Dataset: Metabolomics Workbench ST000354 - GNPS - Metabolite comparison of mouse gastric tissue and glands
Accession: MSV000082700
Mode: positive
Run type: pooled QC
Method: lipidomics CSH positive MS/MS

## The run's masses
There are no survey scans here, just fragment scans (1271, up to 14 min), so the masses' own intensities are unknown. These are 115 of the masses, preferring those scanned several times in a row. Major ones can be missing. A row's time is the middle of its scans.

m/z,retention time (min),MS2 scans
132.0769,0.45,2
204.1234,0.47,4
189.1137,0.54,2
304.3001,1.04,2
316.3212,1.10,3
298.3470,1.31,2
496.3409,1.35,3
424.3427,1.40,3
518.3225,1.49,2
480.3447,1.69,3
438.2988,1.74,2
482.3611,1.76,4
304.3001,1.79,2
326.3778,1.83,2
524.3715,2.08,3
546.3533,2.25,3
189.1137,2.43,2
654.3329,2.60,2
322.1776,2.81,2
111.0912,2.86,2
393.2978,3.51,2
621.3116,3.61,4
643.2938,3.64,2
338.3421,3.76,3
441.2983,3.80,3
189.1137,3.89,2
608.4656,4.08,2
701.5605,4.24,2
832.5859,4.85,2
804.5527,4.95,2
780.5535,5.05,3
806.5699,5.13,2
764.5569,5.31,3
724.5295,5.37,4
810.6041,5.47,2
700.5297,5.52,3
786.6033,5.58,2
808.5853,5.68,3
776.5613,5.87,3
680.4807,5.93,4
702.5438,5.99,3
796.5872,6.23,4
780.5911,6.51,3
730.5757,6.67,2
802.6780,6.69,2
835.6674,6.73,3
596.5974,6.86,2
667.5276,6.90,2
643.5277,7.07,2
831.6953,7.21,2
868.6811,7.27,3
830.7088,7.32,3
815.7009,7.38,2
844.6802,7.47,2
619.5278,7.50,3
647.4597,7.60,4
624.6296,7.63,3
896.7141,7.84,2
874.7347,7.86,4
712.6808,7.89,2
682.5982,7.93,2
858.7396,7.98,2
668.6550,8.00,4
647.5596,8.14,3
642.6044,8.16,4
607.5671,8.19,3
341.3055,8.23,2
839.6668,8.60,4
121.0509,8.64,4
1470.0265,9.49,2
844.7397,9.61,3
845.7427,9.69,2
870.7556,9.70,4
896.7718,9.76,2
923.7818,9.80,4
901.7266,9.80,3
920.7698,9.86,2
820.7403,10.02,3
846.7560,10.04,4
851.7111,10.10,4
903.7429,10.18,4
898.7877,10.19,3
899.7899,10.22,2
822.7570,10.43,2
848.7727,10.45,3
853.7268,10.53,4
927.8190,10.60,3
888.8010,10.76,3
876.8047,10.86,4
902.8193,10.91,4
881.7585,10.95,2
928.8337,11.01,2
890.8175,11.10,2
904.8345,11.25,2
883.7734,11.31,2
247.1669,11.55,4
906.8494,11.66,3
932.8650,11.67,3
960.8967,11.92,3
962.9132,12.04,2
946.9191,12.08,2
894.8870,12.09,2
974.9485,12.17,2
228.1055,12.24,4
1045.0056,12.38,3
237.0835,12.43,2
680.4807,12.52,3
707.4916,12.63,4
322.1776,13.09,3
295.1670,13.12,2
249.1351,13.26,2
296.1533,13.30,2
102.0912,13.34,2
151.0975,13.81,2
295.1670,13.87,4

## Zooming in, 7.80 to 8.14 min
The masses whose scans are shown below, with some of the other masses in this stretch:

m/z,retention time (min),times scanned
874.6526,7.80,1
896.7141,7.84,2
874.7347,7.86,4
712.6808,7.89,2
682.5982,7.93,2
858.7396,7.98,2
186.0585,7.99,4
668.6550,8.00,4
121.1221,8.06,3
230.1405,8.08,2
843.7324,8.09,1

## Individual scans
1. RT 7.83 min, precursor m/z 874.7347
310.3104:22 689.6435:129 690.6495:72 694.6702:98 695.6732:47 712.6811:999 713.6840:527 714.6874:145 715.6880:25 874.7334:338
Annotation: Likely the lipid HexCer 44:0;O4 (C50H99NO10, [M+H]+). Estimated probability 0.79.
Peak formulas, by exact mass: 874.7334 = C50H100NO10+ (precursor); 712.6811 = C44H90NO5+; 694.6702 = C44H88NO4+

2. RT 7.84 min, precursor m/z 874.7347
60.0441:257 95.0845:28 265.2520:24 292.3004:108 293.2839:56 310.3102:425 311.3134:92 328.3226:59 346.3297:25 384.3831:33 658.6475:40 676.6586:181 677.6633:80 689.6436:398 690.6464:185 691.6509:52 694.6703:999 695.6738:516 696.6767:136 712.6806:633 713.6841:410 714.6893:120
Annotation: Likely formula C50H99NO10 ([M+H]+, ion C50H100NO10+). Estimated probability 0.99.
Peak formulas, by exact mass: 712.6806 = C44H90NO5+; 694.6703 = C44H88NO4+; 676.6586 = C44H86NO3+; 310.3102 = C20H40NO+; 293.2839 = C20H37O+; 292.3004 = C20H38N+; 60.0441 = C2H6NO+

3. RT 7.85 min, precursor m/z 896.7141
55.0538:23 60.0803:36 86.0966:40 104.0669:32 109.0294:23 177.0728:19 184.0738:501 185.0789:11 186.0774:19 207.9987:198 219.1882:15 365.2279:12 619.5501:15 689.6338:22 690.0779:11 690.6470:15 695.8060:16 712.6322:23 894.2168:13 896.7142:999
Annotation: Appears at about the same time as scan 1, and together they fit one molecule, C50H99NO10, as [M+H]+ there and [M+Na]+ here. From this scan alone: Lipid: PC 44:3 (C52H98NO8P, [M+H]+).
Peak formulas, by exact mass: 896.7142 = C52H99NO8P+ (precursor); 184.0738 = C5H15NO4P+; 86.0966 = C5H12N+; 60.0803 = C3H10N+; 55.0538 = C4H7+

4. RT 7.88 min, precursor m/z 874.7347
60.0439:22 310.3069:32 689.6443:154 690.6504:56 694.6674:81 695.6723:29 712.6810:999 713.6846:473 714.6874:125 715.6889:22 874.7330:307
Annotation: Likely the lipid HexCer 44:0;O4 (C50H99NO10, [M+H]+). Estimated probability 0.79.
Peak formulas, by exact mass: 874.7330 = C50H100NO10+ (precursor); 712.6810 = C44H90NO5+; 694.6674 = C44H88NO4+

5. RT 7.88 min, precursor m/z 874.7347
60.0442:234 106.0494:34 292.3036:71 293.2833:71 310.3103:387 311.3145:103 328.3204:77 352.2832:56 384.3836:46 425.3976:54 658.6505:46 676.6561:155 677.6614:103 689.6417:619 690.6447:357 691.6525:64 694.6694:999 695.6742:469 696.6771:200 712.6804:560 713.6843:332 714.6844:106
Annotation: Likely formula C50H99NO10 ([M+H]+, ion C50H100NO10+). Estimated probability 0.99.
Peak formulas, by exact mass: 712.6804 = C44H90NO5+; 694.6694 = C44H88NO4+; 676.6561 = C44H86NO3+; 425.3976 = C27H53O3+; 384.3836 = C24H50NO2+; 352.2832 = C21H38NO3+; 328.3204 = C20H42NO2+; 310.3103 = C20H40NO+; 293.2833 = C20H37O+; 60.0442 = C2H6NO+

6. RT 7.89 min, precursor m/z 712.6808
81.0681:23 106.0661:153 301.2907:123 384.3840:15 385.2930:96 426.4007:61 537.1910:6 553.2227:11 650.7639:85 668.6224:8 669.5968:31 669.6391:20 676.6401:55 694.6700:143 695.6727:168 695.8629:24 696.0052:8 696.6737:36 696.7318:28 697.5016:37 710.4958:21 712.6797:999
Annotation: Tentative composition C44H90NO5+. This scan alone may not settle the call.

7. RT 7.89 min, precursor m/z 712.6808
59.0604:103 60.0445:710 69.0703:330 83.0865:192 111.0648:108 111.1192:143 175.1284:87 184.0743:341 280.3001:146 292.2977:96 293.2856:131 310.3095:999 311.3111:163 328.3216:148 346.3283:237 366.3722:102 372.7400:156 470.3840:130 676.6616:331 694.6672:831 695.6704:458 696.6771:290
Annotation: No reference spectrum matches. Formula candidates: C44H90NO5+ 0.93. The first would be C44H89NO5 as [M+H]+. If C44H90NO5+: fragment formulas: 694.6672 C44H88NO4+, 676.6616 C44H86NO3+, 366.3722 C24H48NO+, 328.3216 C20H42NO2+, 310.3095 C20H40NO+, 280.3001 C19H38N+, 69.0703 C5H9+, 60.0445 C2H6NO+. Losses from the precursor: H2O to 694.6672.

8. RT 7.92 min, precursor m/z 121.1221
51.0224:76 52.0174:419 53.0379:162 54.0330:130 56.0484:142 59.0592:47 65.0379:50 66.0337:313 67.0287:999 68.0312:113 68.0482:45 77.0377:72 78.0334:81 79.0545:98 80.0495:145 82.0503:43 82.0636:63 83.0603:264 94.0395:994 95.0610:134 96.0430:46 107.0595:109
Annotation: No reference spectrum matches. Formula: undetermined.

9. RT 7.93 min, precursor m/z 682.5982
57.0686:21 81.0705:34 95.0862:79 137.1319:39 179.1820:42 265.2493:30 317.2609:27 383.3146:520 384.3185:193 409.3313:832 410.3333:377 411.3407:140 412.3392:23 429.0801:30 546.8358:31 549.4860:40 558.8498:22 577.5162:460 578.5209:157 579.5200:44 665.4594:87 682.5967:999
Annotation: Likely formula C41H76O6 ([M+NH4]+, ion C41H80NO6+). This scan alone may not settle the call. Estimated probability 0.92.
Peak formulas, by exact mass: 682.5967 = C41H80NO6+ (precursor); 577.5162 = C37H69O4+; 549.4860 = C35H65O4+; 409.3313 = C25H45O4+; 383.3146 = C23H43O4+; 137.1319 = C10H17+; 95.0862 = C7H11+; 81.0705 = C6H9+

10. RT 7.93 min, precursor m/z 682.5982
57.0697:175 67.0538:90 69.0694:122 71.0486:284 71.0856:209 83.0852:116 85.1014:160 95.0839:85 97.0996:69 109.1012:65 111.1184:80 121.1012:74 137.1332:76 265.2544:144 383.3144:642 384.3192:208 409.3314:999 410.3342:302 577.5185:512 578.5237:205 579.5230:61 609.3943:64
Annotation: Likely formula C41H76O6 ([M+NH4]+, ion C41H80NO6+). Estimated probability 0.95. Likely class: Glycerolipids.
Peak formulas, by exact mass: 577.5185 = C37H69O4+; 409.3314 = C25H45O4+; 383.3144 = C23H43O4+; 121.1012 = C9H13+; 109.1012 = C8H13+; 85.1014 = C6H13+; 83.0852 = C6H11+; 71.0856 = C5H11+; 71.0486 = C4H7O+; 69.0694 = C5H9+; 67.0538 = C5H7+; 57.0697 = C4H9+

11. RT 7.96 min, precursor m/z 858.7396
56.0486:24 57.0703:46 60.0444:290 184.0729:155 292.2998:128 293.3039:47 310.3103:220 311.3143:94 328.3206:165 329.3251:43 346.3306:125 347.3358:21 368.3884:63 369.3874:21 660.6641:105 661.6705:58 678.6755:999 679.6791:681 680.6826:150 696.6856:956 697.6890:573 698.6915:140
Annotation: Likely formula C50H99NO9 ([M+H]+, ion C50H100NO9+). Estimated probability 0.98. Likely class: Sphingolipids.
Peak formulas, by exact mass: 696.6856 = C44H90NO4+; 678.6755 = C44H88NO3+; 660.6641 = C44H86NO2+; 368.3884 = C24H50NO+; 346.3306 = C20H44NO3+; 328.3206 = C20H42NO2+; 310.3103 = C20H40NO+; 292.2998 = C20H38N+; 60.0444 = C2H6NO+; 57.0703 = C4H9+

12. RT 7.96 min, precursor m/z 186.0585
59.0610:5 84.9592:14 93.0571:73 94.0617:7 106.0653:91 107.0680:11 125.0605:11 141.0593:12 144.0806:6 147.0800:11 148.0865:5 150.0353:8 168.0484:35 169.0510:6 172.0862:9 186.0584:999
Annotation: Likely formula C8H11NO2S ([M+H]+, ion C8H12NO2S+). Estimated probability 0.93. Likely class: Pyridines and derivatives. This scan alone may not settle the call.
Peak formulas, by exact mass: 186.0584 = C8H12NO2S+ (precursor); 168.0484 = C8H10NOS+ (loss of H2O); 106.0653 = C7H8N+ (loss of CH4O2S); 93.0571 = C6H7N+•

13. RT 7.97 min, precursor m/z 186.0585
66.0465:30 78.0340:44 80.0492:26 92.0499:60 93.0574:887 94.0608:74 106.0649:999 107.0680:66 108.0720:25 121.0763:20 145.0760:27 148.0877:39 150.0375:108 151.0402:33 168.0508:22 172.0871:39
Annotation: Likely formula C8H11NO2S ([M+H]+, ion C8H12NO2S+). Estimated probability 0.99. Likely class: Pyridines and derivatives.
Peak formulas, by exact mass: 150.0375 = C8H8NS+ (loss of 2 H2O); 106.0649 = C7H8N+ (loss of CH4O2S); 93.0574 = C6H7N+•; 92.0499 = C6H6N+ (loss of C2H6O2S); 78.0340 = C5H4N+

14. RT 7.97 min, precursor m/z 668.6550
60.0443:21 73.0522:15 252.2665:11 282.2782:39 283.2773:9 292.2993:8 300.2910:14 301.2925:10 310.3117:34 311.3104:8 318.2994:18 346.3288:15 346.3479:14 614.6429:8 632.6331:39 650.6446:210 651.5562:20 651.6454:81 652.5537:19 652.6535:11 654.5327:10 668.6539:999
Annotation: A weak lead: Cer 42:0;O3, C42H85NO4, [M+H]+. This scan alone may not settle the call. Estimated probability 0.68.
Peak formulas, by exact mass: 668.6539 = C42H86NO4+ (precursor); 650.6446 = C42H84NO3+ (loss of H2O); 632.6331 = C42H82NO2+ (loss of 2 H2O); 318.2994 = C18H40NO3+; 282.2782 = C18H36NO+; 60.0443 = C2H6NO+

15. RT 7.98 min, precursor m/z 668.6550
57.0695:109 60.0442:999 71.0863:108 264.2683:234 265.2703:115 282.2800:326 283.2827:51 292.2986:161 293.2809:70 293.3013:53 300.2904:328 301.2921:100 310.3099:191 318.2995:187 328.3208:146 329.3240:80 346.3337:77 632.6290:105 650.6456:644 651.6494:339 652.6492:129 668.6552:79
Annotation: Likely formula C42H85NO4 ([M+H]+, ion C42H86NO4+). Estimated probability 0.94. Likely class: Sphingolipids.
Peak formulas, by exact mass: 668.6552 = C42H86NO4+ (precursor); 650.6456 = C42H84NO3+ (loss of H2O); 328.3208 = C20H42NO2+; 318.2995 = C18H40NO3+; 310.3099 = C20H40NO+; 292.2986 = C20H38N+; 264.2683 = C18H34N+; 71.0863 = C5H11+; 60.0442 = C2H6NO+; 57.0695 = C4H9+

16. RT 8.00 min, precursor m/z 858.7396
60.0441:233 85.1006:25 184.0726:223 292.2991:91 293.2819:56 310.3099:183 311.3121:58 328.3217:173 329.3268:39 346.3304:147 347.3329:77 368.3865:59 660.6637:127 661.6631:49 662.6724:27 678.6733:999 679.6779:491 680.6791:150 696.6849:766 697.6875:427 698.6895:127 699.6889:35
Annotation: Likely formula C50H99NO9 ([M+H]+, ion C50H100NO9+). Estimated probability 0.98. Likely class: Sphingolipids.
Peak formulas, by exact mass: 696.6849 = C44H90NO4+; 678.6733 = C44H88NO3+; 661.6631 = C48H85+; 660.6637 = C44H86NO2+; 368.3865 = C24H50NO+; 346.3304 = C20H44NO3+; 328.3217 = C20H42NO2+; 310.3099 = C20H40NO+; 292.2991 = C20H38N+; 60.0441 = C2H6NO+

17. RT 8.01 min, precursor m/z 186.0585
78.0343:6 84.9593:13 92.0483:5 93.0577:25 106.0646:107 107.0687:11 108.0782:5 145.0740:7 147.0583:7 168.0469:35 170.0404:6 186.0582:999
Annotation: Likely formula C8H11NO2S ([M+H]+, ion C8H12NO2S+). Estimated probability 0.93. Likely class: Pyridines and derivatives. This scan alone may not settle the call.
Peak formulas, by exact mass: 186.0582 = C8H12NO2S+ (precursor); 168.0469 = C8H10NOS+ (loss of H2O); 106.0646 = C7H8N+ (loss of CH4O2S); 93.0577 = C6H7N+•; 78.0343 = C5H4N+

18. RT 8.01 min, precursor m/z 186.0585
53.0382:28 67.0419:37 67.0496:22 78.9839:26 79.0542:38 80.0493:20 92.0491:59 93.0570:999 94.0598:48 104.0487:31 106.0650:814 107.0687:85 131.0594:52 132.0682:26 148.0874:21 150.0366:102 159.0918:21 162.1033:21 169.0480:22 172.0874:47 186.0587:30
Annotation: Likely formula C8H11NO2S ([M+H]+, ion C8H12NO2S+). Estimated probability 0.99. Likely class: Pyridines and derivatives.
Peak formulas, by exact mass: 186.0587 = C8H12NO2S+ (precursor); 150.0366 = C8H8NS+ (loss of 2 H2O); 106.0650 = C7H8N+ (loss of CH4O2S); 93.0570 = C6H7N+•; 92.0491 = C6H6N+ (loss of C2H6O2S)

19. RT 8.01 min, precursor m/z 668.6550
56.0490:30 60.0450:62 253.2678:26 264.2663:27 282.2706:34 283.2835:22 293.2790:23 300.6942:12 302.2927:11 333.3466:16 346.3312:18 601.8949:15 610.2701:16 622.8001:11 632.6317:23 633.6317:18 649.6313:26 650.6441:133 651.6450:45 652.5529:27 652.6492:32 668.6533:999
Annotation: Likely formula C42H85NO4 ([M+H]+, ion C42H86NO4+).

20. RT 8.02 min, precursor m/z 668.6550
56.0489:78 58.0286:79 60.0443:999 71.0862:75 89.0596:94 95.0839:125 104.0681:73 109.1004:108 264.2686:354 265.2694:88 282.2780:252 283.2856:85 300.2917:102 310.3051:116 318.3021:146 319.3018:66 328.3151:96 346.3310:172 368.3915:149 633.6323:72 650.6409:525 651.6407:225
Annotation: A weak lead: Cer 42:0;O3, C42H85NO4, [M+H]+. Estimated probability 0.67.
Peak formulas, by exact mass: 650.6409 = C42H84NO3+ (loss of H2O); 346.3310 = C20H44NO3+; 282.2780 = C18H36NO+; 264.2686 = C18H34N+; 109.1004 = C8H13+; 71.0862 = C5H11+; 60.0443 = C2H6NO+; 58.0286 = C2H4NO+; 56.0489 = C3H6N+

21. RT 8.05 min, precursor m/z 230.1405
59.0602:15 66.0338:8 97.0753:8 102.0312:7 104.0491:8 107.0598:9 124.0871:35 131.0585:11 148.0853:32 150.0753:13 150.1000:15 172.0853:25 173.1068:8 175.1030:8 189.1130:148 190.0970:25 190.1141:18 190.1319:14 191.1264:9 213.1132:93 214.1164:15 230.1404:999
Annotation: Composition C12H16N5+; not identified further. Estimated probability 1.00. Likely class: Diazines.
Peak formulas, by exact mass: 230.1404 = C12H16N5+ (precursor); 213.1132 = C12H13N4+ (loss of NH3); 189.1130 = C10H13N4+ (loss of C2H3N); 173.1068 = C11H13N2+ (loss of CH3N3); 124.0871 = C6H10N3+; 107.0598 = C6H7N2+; 104.0491 = C7H6N+; 97.0753 = C5H9N2+; 66.0338 = C4H4N+; 59.0602 = C2H7N2+

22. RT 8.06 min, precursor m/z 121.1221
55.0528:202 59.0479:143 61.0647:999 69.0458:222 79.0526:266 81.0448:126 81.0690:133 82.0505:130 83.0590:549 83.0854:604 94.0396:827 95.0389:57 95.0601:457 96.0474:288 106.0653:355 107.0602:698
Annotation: Possibly a dimer of the ion at 61.0647. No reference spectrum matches. Formula: undetermined. Small ions: 61.0647 C3H9O+.

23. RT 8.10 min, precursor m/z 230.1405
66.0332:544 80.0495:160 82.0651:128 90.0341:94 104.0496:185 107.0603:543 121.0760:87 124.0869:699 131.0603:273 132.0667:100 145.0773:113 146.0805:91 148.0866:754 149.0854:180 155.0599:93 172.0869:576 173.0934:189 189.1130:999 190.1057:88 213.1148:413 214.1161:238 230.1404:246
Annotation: Composition C12H16N5+; not identified further. Estimated probability 0.99.
Peak formulas, by exact mass: 230.1404 = C12H16N5+ (precursor); 189.1130 = C10H13N4+ (loss of C2H3N); 172.0869 = C10H10N3+ (loss of C2H6N2); 155.0599 = C10H7N2+ (loss of C2H9N3); 148.0866 = C8H10N3+ (loss of C4H6N2); 131.0603 = C8H7N2+ (loss of C4H9N3); 124.0869 = C6H10N3+; 121.0760 = C7H9N2+; 107.0603 = C6H7N2+; 104.0496 = C7H6N+; 90.0341 = C6H4N+; 82.0651 = C5H8N+; 80.0495 = C5H6N+; 66.0332 = C4H4N+

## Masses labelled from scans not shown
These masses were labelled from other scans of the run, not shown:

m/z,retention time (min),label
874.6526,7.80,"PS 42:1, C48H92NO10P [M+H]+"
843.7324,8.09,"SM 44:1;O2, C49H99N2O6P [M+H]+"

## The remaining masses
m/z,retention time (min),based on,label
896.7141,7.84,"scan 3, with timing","PC 44:3, C52H98NO8P [M+H]+, though it may just be [M+Na]+ of the molecule that gives 874.7347 (likely HexCer 44:0;O4)"
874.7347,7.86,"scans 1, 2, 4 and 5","likely HexCer 44:0;O4, C50H99NO10 [M+H]+"
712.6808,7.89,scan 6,tentatively C44H90NO5+
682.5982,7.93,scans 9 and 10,probably C41H76O6 [M+NH4]+
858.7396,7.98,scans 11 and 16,probably C50H99NO9 [M+H]+
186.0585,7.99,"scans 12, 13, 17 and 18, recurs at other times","probably C8H11NO2S [M+H]+ (perhaps background, or a peak's tail)"
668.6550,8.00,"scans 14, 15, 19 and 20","tentatively Cer 42:0;O3, C42H85NO4 [M+H]+"
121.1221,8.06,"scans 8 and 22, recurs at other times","unknown (perhaps background, or a peak's tail)"
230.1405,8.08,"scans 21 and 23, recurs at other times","C12H16N5+ (perhaps background, or a peak's tail)"